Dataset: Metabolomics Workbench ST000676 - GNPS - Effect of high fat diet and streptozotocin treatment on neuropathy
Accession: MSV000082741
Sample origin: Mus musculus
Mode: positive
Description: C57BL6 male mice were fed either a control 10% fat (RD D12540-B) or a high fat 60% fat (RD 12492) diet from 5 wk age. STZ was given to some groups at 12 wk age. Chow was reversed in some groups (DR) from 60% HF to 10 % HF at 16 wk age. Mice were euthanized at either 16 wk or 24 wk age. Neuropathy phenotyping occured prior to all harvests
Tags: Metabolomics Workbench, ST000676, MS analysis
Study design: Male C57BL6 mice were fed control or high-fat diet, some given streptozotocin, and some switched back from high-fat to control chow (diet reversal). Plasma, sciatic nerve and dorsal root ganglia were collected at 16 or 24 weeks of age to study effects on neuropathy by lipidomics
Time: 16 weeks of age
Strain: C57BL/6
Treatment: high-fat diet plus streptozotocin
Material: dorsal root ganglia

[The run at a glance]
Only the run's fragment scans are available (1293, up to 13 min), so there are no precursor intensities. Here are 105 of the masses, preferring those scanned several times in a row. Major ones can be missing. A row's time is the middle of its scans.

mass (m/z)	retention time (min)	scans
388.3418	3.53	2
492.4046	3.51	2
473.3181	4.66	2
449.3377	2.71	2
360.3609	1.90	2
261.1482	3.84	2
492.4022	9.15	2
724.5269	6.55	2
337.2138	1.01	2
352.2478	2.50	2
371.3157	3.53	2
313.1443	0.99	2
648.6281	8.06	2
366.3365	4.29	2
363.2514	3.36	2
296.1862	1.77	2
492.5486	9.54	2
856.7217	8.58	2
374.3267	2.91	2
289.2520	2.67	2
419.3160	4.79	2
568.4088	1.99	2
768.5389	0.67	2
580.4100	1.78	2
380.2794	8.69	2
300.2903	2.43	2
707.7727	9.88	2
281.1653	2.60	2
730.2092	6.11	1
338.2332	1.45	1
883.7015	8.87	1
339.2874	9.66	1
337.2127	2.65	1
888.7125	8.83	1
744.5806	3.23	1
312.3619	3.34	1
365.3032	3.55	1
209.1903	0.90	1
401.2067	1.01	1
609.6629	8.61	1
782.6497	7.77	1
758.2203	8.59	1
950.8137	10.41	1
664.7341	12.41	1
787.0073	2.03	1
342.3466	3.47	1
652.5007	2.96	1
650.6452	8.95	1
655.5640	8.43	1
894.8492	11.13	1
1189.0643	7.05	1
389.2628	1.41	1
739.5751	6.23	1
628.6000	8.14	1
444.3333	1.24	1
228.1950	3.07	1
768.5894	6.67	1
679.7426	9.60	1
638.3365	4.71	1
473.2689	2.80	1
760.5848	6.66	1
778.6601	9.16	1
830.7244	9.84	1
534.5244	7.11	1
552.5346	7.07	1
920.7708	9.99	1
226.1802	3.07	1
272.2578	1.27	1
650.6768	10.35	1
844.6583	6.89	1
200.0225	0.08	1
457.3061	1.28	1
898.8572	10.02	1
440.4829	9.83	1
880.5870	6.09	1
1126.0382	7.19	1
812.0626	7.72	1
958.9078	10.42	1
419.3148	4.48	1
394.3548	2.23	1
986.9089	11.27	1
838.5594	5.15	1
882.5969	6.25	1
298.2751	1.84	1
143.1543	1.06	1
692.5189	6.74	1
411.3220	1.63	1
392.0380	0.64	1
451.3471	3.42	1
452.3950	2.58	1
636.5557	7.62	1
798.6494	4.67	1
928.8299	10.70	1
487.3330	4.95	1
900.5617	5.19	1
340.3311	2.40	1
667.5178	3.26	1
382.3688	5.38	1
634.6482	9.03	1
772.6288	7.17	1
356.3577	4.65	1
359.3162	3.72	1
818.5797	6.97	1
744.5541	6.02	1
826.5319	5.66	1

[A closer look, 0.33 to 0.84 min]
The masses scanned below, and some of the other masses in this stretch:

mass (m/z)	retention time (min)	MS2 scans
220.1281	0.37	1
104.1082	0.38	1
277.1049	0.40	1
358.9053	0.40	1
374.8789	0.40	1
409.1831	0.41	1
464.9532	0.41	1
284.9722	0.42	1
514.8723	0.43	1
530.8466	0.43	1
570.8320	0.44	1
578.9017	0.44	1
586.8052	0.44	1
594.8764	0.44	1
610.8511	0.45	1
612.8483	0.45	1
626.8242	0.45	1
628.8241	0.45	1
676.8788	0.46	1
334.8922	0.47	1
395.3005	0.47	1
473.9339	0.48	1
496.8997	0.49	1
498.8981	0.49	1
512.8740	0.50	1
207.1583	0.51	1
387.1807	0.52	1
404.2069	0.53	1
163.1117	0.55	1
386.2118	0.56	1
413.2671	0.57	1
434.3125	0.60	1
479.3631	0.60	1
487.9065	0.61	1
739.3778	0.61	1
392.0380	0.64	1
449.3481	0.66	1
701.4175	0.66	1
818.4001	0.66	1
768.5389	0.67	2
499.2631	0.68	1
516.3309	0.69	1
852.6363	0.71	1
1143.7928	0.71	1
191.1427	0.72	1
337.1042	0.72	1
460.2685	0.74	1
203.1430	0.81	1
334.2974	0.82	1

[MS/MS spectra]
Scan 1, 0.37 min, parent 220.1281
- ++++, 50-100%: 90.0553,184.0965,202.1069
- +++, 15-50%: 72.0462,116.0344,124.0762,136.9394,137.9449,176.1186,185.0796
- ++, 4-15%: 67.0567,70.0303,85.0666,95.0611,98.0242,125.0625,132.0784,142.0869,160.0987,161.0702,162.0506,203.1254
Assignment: By mass alone: 142.0869 C7H12NO2+, 116.0344 C4H6NO3+, 90.0553 C3H8NO2+.

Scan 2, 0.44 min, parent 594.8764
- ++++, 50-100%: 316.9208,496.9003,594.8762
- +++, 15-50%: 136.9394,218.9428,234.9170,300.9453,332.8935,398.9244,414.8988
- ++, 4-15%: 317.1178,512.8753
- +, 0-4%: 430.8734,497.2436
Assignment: Reads as inorganic or metal-containing ion. (p = 0.80)

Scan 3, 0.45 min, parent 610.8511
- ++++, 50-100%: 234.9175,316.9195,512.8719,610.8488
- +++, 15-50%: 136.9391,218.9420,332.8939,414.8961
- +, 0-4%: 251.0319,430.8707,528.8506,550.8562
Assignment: Reads as inorganic or metal-containing ion. (p = 0.80)

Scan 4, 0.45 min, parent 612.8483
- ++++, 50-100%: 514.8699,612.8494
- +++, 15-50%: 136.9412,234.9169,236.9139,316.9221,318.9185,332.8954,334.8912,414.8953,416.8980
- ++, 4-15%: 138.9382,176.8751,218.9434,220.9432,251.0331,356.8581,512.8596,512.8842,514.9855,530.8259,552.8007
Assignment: Reads as inorganic or metal-containing ion. (p = 0.80)

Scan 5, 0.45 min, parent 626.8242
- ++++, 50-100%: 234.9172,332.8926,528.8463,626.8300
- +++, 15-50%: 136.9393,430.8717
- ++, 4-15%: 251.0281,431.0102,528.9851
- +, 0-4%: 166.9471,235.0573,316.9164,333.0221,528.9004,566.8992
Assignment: Reads as inorganic or metal-containing ion. (p = 0.80)

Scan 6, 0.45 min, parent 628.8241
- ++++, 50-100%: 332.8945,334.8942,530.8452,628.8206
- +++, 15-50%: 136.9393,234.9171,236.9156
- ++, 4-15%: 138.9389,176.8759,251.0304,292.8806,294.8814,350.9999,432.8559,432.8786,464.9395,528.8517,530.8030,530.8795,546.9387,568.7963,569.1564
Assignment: Reads as inorganic or metal-containing ion. (p = 0.80)

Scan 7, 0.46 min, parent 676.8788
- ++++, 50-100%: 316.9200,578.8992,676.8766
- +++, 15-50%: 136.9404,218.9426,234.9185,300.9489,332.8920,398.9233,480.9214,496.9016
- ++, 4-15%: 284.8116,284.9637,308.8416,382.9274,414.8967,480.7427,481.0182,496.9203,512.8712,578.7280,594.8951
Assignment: Reads as inorganic or metal-containing ion. (p = 0.80)

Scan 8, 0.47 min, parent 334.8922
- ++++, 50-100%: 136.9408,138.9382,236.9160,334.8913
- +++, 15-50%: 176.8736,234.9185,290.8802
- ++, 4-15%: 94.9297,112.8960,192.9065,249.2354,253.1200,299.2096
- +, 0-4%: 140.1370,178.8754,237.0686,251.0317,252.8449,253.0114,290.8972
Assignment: Reads as inorganic or metal-containing ion. (p = 0.80)

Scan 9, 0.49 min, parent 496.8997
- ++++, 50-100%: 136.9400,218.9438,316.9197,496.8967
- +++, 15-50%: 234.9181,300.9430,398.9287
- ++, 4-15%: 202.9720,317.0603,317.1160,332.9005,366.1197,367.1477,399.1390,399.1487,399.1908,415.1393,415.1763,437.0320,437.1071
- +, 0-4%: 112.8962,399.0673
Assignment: Reads as inorganic or metal-containing ion. (p = 0.80)

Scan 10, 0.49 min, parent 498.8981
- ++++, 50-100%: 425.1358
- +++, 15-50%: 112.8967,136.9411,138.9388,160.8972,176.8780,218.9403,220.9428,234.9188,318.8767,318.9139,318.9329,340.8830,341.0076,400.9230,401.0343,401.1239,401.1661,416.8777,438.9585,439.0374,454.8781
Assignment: Reads as salt cluster ion. (p = 0.65)

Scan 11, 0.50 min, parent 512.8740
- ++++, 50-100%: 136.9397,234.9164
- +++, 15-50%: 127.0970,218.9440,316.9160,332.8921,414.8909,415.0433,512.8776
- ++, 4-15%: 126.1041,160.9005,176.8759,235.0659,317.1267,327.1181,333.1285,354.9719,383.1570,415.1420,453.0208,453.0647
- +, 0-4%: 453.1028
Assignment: Reads as inorganic or metal-containing ion. (p = 0.80)

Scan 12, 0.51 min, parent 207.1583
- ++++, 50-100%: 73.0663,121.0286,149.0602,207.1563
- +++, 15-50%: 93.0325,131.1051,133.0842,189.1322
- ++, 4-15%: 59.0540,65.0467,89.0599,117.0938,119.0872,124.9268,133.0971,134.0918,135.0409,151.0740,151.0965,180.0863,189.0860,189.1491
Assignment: By mass alone: 133.0971 C5H13N2O2+, 89.0599 C4H9O2+.

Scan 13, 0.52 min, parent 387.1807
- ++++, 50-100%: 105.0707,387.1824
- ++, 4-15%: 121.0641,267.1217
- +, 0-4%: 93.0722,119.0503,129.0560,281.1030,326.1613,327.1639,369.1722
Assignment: Ion C22H27O6+, likely [M+H]+ of C22H26O6; structure open. (p = 0.90).
Candidates for C22H26O6 [M+H]+, with the chance of each:
Cc1ccc(C2OC3COC(c4ccc(C)cc4)OC3C(C(O)CO)O2)cc1 51%
Cc1ccc(C2OCC(C3OC(c4ccc(C)cc4)OC3C(O)CO)O2)cc1 5%
Cc1ccc(C2OCC(C(O)C(O)C3COC(c4ccc(C)cc4)O3)O2)cc1 4%
not listed 40%
Fragment ions:
387.1824 C22H27O6+ precursor
267.1217 C14H19O5+
121.0641 C8H9O+
105.0707 C8H9+

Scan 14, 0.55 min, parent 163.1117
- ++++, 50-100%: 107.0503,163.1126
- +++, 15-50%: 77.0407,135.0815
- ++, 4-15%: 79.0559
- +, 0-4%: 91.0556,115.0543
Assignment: The ion is C11H15O+. This scan alone may not settle the call.

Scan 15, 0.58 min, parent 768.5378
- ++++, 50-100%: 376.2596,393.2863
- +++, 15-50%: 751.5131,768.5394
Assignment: [2M+NH4]+ of C21H33N3O3; best candidate, uncertain: CC(C)(C)C(=O)Nc1cc(NC(=O)C(C)(C)C)cc(NC(=O)C(C)(C)C)c1. This ion alone may not settle the call. (p = 0.56).
Fragment ions:
768.5394 C42H70N7O6+ precursor
751.5131 C42H67N6O6+
393.2863 C21H37N4O3+
376.2596 C21H34N3O3+

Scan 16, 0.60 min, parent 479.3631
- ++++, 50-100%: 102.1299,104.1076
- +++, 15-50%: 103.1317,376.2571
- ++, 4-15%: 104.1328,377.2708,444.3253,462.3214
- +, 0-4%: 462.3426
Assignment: Precursor loses H2O + NH3 to 444.3253. By mass alone: 104.1076 C5H14NO+. Often a marker: 104.1076 (choline); isomers are possible.

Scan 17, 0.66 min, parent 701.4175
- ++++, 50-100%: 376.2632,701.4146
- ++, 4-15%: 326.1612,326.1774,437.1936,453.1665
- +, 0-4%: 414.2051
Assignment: Unknown.

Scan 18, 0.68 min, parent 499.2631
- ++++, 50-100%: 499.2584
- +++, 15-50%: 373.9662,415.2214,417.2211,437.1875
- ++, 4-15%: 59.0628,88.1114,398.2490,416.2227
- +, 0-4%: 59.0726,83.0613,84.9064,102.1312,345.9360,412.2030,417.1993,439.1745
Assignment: By mass alone: 88.1114 C5H14N+, 83.0613 C4H7N2+. Formula candidates: C28H39N2O4S+ 0.09.

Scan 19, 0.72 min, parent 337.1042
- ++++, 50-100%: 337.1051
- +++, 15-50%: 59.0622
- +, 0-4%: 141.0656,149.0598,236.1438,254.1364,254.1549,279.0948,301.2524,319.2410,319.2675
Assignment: The ion is C18H18NaO5+. This ion alone may not settle the call.

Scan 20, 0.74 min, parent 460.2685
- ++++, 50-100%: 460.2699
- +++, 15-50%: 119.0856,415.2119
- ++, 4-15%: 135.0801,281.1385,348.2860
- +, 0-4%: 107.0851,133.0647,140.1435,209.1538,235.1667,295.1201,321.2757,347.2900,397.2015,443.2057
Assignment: Best ion formula, uncertain: C26H38NO6+. (p = 0.59).
Fragment ions:
460.2699 C26H38NO6+ precursor
415.2119 C24H31O6+
281.1385 C15H21O5+
209.1538 C13H21O2+
140.1435 C9H18N+
135.0801 C9H11O+
119.0856 C9H11+

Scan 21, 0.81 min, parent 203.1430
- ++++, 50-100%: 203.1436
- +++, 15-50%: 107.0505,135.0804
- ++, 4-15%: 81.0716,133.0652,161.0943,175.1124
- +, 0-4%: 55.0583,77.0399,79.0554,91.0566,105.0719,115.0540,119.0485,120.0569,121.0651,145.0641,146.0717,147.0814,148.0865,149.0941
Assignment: The ion is C14H19O+. This scan alone may not settle the call.

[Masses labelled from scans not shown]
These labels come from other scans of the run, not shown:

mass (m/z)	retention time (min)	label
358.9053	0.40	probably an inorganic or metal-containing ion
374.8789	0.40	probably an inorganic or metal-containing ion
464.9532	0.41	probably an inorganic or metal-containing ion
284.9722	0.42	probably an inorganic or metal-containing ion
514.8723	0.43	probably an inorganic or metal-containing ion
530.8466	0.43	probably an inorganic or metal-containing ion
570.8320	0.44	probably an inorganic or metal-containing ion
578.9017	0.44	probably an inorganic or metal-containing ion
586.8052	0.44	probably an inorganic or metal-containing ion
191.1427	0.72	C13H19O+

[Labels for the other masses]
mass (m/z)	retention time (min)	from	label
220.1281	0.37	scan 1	unlabelled
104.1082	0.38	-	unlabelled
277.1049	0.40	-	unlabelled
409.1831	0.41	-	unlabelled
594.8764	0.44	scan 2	probably an inorganic or metal-containing ion
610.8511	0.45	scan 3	probably an inorganic or metal-containing ion
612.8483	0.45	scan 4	probably an inorganic or metal-containing ion
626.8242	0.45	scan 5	probably an inorganic or metal-containing ion
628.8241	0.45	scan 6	probably an inorganic or metal-containing ion
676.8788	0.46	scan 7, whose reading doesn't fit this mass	unlabelled
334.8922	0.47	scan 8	probably an inorganic or metal-containing ion
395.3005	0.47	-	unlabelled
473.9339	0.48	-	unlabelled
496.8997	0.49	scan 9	probably an inorganic or metal-containing ion
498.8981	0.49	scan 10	probably a salt cluster ion
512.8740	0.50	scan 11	probably an inorganic or metal-containing ion
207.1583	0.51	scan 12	unlabelled
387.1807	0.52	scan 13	probably C22H26O6 [M+H]+
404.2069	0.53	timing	probably [M+NH4]+ of the molecule that gives 387.1807 (C22H26O6)
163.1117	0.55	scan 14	probably C11H15O+
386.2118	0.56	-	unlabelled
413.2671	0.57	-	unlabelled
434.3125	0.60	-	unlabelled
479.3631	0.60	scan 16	unlabelled
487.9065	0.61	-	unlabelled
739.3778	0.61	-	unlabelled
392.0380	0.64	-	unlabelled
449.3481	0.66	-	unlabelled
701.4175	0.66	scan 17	unlabelled
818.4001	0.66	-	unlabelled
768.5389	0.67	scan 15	tentatively CC(C)(C)C(=O)Nc1cc(NC(=O)C(C)(C)C)cc(NC(=O)C(C)(C)C)c1, C21H33N3O3 [2M+NH4]+, usually a lab contaminant
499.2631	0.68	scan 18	unlabelled
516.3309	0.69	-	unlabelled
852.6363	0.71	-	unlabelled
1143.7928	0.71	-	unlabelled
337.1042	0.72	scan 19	probably C18H18NaO5+
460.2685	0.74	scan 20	tentatively C26H38NO6+
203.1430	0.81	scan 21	probably C14H19O+
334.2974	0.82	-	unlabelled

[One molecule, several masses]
- At 0.52 min, 2 masses probably come from one molecule, C22H26O6: 387.1807 [M+H]+ and 404.2069 [M+NH4]+.